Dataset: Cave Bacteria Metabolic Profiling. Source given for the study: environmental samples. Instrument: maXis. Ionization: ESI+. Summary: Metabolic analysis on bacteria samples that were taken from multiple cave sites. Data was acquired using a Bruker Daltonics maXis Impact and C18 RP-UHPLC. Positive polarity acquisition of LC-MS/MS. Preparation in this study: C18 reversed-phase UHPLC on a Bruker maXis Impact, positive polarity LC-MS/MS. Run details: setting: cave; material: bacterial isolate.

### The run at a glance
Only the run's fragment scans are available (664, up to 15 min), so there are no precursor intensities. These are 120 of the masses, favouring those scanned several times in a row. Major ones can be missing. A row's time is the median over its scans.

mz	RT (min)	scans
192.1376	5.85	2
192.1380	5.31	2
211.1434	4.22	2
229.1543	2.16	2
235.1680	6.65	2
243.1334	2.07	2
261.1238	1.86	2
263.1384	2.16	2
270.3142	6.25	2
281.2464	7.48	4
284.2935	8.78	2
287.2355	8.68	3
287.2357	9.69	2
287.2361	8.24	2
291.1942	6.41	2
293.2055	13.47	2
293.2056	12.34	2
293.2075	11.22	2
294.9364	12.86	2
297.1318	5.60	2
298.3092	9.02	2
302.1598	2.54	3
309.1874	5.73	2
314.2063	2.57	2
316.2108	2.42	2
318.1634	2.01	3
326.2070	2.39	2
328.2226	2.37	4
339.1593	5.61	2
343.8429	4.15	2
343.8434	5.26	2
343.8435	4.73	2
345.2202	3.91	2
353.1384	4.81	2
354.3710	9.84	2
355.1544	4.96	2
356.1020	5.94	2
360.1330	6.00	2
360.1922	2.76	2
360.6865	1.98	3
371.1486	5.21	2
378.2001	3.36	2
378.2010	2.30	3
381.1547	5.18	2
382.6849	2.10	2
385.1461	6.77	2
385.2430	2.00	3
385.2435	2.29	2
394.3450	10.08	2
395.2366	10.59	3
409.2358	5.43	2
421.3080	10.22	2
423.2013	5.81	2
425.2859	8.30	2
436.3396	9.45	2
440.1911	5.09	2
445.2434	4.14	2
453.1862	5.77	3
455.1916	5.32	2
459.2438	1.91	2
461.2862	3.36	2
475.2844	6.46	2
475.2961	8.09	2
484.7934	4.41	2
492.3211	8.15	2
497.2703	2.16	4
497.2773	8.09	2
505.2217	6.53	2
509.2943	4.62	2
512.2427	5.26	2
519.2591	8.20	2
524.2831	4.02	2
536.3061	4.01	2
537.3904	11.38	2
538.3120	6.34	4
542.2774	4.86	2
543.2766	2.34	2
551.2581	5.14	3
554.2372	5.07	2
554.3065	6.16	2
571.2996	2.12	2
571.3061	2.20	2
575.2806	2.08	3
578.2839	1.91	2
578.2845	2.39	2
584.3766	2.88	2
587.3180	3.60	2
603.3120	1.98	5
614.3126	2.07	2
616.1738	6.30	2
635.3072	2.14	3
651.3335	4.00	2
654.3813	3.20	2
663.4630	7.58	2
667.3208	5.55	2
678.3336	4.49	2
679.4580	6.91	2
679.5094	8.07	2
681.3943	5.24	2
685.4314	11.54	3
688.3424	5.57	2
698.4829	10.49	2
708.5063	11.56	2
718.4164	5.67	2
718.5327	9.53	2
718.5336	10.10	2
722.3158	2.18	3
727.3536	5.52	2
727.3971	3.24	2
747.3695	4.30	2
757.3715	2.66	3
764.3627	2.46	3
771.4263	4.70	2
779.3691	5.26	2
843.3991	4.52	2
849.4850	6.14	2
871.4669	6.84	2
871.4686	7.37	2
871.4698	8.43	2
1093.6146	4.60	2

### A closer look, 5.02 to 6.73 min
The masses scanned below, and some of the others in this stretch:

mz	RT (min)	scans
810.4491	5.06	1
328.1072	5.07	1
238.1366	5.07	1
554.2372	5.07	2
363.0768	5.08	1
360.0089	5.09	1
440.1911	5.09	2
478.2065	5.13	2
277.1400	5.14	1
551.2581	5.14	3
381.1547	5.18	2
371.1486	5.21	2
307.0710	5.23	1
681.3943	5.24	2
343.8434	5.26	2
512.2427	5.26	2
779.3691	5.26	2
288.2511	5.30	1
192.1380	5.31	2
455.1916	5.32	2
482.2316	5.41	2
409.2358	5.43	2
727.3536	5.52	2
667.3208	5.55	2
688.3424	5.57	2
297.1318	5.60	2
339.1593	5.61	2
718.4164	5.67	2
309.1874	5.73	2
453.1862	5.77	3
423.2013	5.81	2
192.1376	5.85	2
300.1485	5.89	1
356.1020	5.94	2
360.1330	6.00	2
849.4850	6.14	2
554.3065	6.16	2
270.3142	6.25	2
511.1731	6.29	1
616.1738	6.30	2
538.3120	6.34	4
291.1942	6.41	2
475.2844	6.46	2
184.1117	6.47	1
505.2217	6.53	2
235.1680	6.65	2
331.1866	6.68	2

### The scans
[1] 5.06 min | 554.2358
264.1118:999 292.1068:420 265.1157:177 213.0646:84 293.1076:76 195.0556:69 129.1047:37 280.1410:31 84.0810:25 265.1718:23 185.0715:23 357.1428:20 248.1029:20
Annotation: Tentative composition C31H32N5O5+. Confidence 0.53.
Annotated peaks: 195.0556 = C12H7N2O+

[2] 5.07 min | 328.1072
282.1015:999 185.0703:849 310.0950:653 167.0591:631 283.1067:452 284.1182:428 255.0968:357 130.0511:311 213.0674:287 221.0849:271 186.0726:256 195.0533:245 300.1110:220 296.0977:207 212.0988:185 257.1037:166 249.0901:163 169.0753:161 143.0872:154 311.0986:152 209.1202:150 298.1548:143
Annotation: Tentative composition C20H14N3O2+. Confidence 0.69.
Annotated peaks: 310.0950 = C20H12N3O+ loss of H2O; 300.1110 = C19H14N3O+ loss of CO; 284.1182 = C19H14N3+ loss of CO2; 282.1015 = C19H12N3+ loss of CH2O2; 213.0674 = C12H9N2O2+; 195.0533 = C12H7N2O+; 185.0703 = C11H9N2O+; 169.0753 = C11H9N2+; 167.0591 = C11H7N2+
Possible structures for C20H13N3O2 [M+H]+ (probability): Bisindolylmaleimide, O=C1N=C(O)C(c2c[nH]c3ccccc23)=C1c1c[nH]c2ccccc12: 0.46; other: 0.54

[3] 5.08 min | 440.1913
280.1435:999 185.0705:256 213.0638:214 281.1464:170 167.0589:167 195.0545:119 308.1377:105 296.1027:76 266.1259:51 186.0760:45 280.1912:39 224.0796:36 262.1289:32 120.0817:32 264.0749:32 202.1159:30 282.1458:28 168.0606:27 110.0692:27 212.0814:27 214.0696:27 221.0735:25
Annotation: C22H26N5O5+; most likely C22H25N5O5 as [M+H]+. No structure assigned. Confidence 0.77.
Annotated peaks: 195.0545 = C12H7N2O+; 185.0705 = C11H9N2O+; 167.0589 = C11H7N2+
Possible structures for C22H25N5O5 [M+H]+ (probability): CC(C)CC(NC(=O)c1cc2c(cn1)[nH]c1ccccc12)C(=O)NC(CC(N)=O)C(=O)O (in silico): 0.18; other: 0.82

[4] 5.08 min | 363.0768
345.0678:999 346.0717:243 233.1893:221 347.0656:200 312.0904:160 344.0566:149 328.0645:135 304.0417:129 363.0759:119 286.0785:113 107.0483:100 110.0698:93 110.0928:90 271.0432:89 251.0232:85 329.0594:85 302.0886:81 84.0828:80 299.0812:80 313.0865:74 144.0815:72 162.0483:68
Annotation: Neutral losses: H2O to 345.0678. No formula scored well. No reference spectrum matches.

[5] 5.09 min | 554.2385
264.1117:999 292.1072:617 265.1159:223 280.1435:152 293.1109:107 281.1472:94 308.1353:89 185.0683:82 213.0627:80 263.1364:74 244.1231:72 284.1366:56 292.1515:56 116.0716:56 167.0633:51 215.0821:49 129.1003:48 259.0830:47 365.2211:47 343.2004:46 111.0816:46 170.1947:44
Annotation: Tentative composition C31H32N5O5+. Confidence 0.53.
Annotated peaks: 308.1353 = C13H18N5O4+; 292.1515 = C16H22NO4+; 281.1472 = C14H21N2O4+; 259.0830 = C12H11N4O3+; 215.0821 = C12H11N2O2+; 213.0627 = C7H9N4O4+; 185.0683 = C6H9N4O3+; 116.0716 = C5H10NO2+; 111.0816 = C7H11O+

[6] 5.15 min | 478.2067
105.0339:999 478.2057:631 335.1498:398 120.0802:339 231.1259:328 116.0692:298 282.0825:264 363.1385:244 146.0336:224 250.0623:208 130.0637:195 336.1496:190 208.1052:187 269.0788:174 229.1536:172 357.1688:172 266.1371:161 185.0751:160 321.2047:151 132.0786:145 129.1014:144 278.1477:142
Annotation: Small ions: 116.0692 C5H10NO2+. No formula scored well. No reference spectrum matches.

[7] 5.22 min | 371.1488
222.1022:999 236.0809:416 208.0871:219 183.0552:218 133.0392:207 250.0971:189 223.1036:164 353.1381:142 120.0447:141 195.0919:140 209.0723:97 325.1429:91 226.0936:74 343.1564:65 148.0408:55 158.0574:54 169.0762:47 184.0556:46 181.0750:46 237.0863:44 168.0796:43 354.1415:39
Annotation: Neutral losses: H2O to 353.1381. No formula scored well. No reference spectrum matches.

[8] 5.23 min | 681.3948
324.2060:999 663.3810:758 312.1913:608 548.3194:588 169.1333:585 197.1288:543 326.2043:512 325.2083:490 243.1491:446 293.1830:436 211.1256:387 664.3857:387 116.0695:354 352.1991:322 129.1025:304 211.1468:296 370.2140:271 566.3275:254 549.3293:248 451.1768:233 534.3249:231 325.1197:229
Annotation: Neutral losses: H2O to 663.3810. Small ions: 116.0695 C5H10NO2+. Candidate ion formulas, none certain: C35H57N2O11+, score 0.12. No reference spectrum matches.

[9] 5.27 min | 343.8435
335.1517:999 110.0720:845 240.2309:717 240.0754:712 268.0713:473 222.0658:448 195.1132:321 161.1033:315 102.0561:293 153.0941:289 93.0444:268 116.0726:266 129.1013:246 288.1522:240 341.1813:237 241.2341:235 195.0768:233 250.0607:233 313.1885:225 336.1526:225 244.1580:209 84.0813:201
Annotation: Small ions: 102.0561 C4H8NO2+, 84.0813 C5H10N+. No formula scored well. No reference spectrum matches.

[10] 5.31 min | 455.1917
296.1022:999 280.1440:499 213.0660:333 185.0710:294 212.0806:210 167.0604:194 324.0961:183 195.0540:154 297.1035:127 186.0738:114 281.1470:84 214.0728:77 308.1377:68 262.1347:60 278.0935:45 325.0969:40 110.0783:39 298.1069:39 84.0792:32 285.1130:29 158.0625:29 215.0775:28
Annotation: Tentative composition C23H27N4O6+. Confidence 0.53.
Annotated peaks: 324.0961 = C17H14N3O4+; 308.1377 = C18H18N3O2+; 296.1022 = C16H14N3O3+; 280.1440 = C17H18N3O+; 262.1347 = C17H16N3+; 214.0728 = C9H12NO5+; 213.0660 = C12H9N2O2+; 212.0806 = C12H10N3O+; 195.0540 = C12H7N2O+; 185.0710 = C11H9N2O+; 167.0604 = C11H7N2+

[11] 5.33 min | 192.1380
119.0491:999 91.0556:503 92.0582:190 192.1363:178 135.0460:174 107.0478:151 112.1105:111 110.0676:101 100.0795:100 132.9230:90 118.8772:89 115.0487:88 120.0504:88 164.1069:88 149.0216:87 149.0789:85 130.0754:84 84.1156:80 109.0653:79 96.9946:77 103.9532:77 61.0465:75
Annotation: Tentatively DEET, CCN(CC)C(=O)c1cccc(C)c1 (C12H17NO, [M+H]+). Confidence 0.61. Class: Benzene and substituted derivatives.
Annotated peaks: 192.1363 = C12H18NO+ precursor; 164.1069 = C10H14NO+ loss of C2H4; 119.0491 = C8H7O+ loss of C4H11N; 112.1105 = C7H14N+ loss of C5H4O; 109.0653 = C7H9O+ loss of C5H9N; 107.0478 = C7H7O+ loss of C5H11N; 91.0556 = C7H7+
Possible structures for C12H17NO [M+H]+ (probability): DEET, CCN(CC)C(=O)c1cccc(C)c1: 0.61; N,N-diethyl-4-methylbenzamide, CCN(CC)C(=O)c1ccc(C)cc1: 0.03; other: 0.36

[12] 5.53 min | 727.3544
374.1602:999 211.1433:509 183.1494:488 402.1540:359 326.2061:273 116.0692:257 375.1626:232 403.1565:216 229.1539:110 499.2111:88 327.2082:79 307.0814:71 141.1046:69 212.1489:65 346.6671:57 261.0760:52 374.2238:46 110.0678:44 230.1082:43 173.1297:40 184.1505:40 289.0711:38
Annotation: Small ions: 116.0692 C5H10NO2+. No formula scored well. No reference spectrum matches.

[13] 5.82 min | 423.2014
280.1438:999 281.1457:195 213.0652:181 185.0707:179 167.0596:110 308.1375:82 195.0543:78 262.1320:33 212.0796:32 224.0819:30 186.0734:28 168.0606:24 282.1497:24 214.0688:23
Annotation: [M+H]+ of C23H26N4O4; a weak lead is CC(C)CC(NC(=O)c1cc2c(cn1)[nH]c1ccccc12)C(=O)N1CCCC1C(=O)O or something close to it. Confidence 0.67.
Annotated peaks: 308.1375 = C18H18N3O2+; 280.1438 = C17H18N3O+; 213.0652 = C12H9N2O2+; 195.0543 = C12H7N2O+; 185.0707 = C11H9N2O+; 167.0596 = C11H7N2+

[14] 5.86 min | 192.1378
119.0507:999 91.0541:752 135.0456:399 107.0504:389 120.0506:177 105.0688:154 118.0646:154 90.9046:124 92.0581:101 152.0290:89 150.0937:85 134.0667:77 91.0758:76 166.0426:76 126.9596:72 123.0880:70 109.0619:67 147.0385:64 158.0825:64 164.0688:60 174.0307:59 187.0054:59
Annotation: Tentatively DEET, CCN(CC)C(=O)c1cccc(C)c1 (C12H17NO, [M+H]+). A better scan would help confirm this. Confidence 0.53.
Annotated peaks: 119.0507 = C8H7O+ loss of C4H11N; 118.0646 = C8H8N+ loss of C4H10O; 107.0504 = C7H7O+ loss of C5H11N; 105.0688 = C8H9+ loss of C4H9NO; 91.0541 = C7H7+
Possible structures for C12H17NO [M+H]+ (probability): DEET, CCN(CC)C(=O)c1cccc(C)c1: 0.53; N,N-diethyl-4-methylbenzamide, CCN(CC)C(=O)c1ccc(C)cc1: 0.05; other: 0.42

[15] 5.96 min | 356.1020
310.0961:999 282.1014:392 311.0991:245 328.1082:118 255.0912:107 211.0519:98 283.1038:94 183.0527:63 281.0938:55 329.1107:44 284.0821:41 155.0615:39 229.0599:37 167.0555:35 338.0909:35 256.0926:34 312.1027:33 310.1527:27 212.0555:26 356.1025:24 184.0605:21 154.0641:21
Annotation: [M+H]+ of C21H13N3O3; a weak lead is Pityriacitrin B, O=C(O)c1cc2c([nH]c3ccccc32)c(C(=O)c2c[nH]c3ccccc23)n1 or something close to it. Confidence 0.51.
Annotated peaks: 356.1025 = C21H14N3O3+ precursor; 328.1082 = C20H14N3O2+ loss of CO; 310.0961 = C20H12N3O+ loss of CH2O2; 284.0821 = C18H10N3O+ loss of C3H4O2; 282.1014 = C19H12N3+ loss of C2H2O3; 255.0912 = C18H11N2+
Possible structures for C21H13N3O3 [M+H]+ (probability): Pityriacitrin B, O=C(O)c1cc2c([nH]c3ccccc32)c(C(=O)c2c[nH]c3ccccc23)n1: 0.43; O=C(O)c1cc2c([nH]c3ccccc32)c(=O)c(-c2c[nH]c3ccccc23)n1: 0.10; other: 0.47

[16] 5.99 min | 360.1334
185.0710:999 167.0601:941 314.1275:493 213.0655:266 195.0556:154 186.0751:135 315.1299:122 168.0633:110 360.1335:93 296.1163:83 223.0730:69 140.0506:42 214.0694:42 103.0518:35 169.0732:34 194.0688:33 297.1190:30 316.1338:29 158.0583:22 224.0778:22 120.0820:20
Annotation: [M+H]+ of C21H17N3O3, probably O=C(NC(Cc1ccccc1)C(=O)O)c1nccc2c1[nH]c1ccccc12. Confidence 0.73.
Annotated peaks: 360.1335 = C21H18N3O3+ precursor; 314.1275 = C20H16N3O+ loss of CH2O2; 296.1163 = C20H14N3+ loss of CH2O2 + H2O; 213.0655 = C12H9N2O2+; 195.0556 = C12H7N2O+; 185.0710 = C11H9N2O+; 167.0601 = C11H7N2+; 140.0506 = C10H6N+
Possible structures for C21H17N3O3 [M+H]+ (probability): O=C(NC(Cc1ccccc1)C(=O)O)c1nccc2c1[nH]c1ccccc12: 0.73; O=C(NC(Cc1ccccc1)C(=O)O)c1cc2c(cn1)[nH]c1ccccc12: 0.06; other: 0.21

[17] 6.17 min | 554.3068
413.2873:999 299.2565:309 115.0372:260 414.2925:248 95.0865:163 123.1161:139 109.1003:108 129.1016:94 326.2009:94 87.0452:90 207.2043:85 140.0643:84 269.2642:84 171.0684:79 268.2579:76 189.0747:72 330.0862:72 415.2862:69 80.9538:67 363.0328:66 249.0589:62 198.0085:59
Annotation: Tentative composition C25H49NO10P+. Confidence 0.58. Class: Glycerophospholipids.
Annotated peaks: 413.2873 = C23H41O6+; 299.2565 = C18H35O3+; 189.0747 = C8H13O5+; 123.1161 = C9H15+; 115.0372 = C5H7O3+; 109.1003 = C8H13+; 95.0865 = C7H11+; 87.0452 = C4H7O2+

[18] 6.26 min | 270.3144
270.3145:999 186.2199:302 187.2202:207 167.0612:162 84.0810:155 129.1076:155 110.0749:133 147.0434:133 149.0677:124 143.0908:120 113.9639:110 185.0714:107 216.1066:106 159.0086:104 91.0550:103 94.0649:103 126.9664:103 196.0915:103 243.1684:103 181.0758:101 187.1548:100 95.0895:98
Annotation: Tentative composition C18H40N+. Much of the strong signal is not assigned to this ion.

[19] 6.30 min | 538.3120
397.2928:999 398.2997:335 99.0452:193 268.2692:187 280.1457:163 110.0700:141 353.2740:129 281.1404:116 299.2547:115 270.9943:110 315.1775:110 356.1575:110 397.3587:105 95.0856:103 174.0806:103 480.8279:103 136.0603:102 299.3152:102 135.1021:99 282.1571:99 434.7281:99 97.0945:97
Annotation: Likely the lipid PE 20:1;O (C25H48NO9P, [M+H]+). A better scan would help confirm this. Confidence 0.70.
Annotated peaks: 398.2997 = C19H45NO5P+; 397.2928 = C23H41O5+; 315.1775 = C16H27O6+; 281.1404 = C15H21O5+; 136.0603 = C4H10NO4+; 135.1021 = C6H15O3+; 99.0452 = C5H7O2+; 95.0856 = C7H11+

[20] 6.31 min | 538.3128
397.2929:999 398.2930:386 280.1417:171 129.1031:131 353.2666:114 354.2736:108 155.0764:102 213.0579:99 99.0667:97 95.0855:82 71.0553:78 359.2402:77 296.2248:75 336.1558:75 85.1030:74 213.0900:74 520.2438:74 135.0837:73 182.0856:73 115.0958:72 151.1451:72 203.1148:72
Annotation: Likely the lipid PE 20:1;O (C25H48NO9P, [M+H]+). Confidence 0.79.
Annotated peaks: 398.2930 = C22H40NO5+; 397.2929 = C23H41O5+; 359.2402 = C19H35O6+; 354.2736 = C17H41NO4P+; 353.2666 = C21H37O4+; 336.1558 = C14H27NO6P+; 296.2248 = C17H30NO3+; 95.0855 = C7H11+; 85.1030 = C6H13+

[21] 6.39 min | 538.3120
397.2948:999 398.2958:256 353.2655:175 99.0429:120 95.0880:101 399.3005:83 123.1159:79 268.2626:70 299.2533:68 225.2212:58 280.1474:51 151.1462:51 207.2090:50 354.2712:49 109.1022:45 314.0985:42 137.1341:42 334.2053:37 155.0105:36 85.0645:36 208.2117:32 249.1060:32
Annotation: Tentative composition C25H49NO9P+. Confidence 0.75. Class: Glycerophospholipids.
Annotated peaks: 397.2948 = C23H41O5+; 353.2655 = C21H37O4+; 314.0985 = C10H21NO8P+; 268.2626 = C17H34NO+; 225.2212 = C15H29O+; 207.2090 = C15H27+; 137.1341 = C10H17+; 123.1159 = C9H15+; 109.1022 = C8H13+; 99.0429 = C5H7O2+

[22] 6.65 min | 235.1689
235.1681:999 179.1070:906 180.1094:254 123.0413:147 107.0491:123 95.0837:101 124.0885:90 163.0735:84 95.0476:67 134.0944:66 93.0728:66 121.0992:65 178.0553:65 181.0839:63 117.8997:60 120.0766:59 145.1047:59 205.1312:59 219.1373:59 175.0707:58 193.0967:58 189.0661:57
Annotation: C15H23O2+; most likely C15H22O2 as [M+H]+. No structure assigned. Confidence 0.82.
Annotated peaks: 235.1681 = C15H23O2+ precursor; 219.1373 = C14H19O2+ loss of CH4; 179.1070 = C11H15O2+ loss of C4H8; 107.0491 = C7H7O+; 95.0837 = C7H11+; 95.0476 = C6H7O+

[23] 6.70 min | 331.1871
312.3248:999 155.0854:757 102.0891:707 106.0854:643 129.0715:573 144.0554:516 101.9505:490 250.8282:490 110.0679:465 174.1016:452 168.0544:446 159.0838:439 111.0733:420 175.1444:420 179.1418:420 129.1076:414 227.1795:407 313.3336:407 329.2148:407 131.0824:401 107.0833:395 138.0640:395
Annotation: Tentative composition C18H28NaO4+. This ion alone may not settle the call.

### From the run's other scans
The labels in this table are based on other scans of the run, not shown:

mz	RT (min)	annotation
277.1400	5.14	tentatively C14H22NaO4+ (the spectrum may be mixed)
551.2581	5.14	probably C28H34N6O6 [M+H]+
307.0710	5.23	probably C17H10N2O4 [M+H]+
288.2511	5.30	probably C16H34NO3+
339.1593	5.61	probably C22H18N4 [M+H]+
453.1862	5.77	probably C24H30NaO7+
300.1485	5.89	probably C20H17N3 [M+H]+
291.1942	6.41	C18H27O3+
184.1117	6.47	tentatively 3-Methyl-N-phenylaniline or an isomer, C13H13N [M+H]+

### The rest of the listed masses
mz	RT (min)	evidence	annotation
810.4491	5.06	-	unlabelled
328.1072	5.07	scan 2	tentatively C20H14N3O2+
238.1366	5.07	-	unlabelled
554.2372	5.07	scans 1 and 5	tentatively C31H32N5O5+
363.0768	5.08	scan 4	unlabelled
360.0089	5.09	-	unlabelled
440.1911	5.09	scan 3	probably C22H25N5O5 [M+H]+
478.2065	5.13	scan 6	unlabelled
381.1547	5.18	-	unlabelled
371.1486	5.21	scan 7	unlabelled
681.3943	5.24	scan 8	unlabelled
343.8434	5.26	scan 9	unlabelled
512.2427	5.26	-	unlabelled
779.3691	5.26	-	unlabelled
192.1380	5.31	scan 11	tentatively DEET, C12H17NO [M+H]+
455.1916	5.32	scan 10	tentatively C23H27N4O6+
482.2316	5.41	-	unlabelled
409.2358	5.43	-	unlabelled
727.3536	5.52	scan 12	unlabelled
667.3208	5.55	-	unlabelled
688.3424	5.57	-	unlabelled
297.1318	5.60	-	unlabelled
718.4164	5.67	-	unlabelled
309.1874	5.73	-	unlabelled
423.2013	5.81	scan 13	tentatively CC(C)CC(NC(=O)c1cc2c(cn1)[nH]c1ccccc12)C(=O)N1CCCC1C(=O)O or an isomer, C23H26N4O4 [M+H]+
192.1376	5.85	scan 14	tentatively DEET, C12H17NO [M+H]+
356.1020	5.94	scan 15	tentatively Pityriacitrin B or an isomer, C21H13N3O3 [M+H]+
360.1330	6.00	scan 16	likely O=C(NC(Cc1ccccc1)C(=O)O)c1nccc2c1[nH]c1ccccc12, C21H17N3O3 [M+H]+
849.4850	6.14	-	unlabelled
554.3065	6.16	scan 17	tentatively C25H49NO10P+
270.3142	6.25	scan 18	tentatively C18H40N+ (the spectrum may be mixed)
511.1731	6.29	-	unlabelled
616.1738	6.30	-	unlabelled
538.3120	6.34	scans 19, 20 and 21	likely PE 20:1;O, C25H48NO9P [M+H]+
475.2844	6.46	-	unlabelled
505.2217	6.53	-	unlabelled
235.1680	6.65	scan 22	probably C15H22O2 [M+H]+
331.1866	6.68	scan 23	tentatively C18H28NaO4+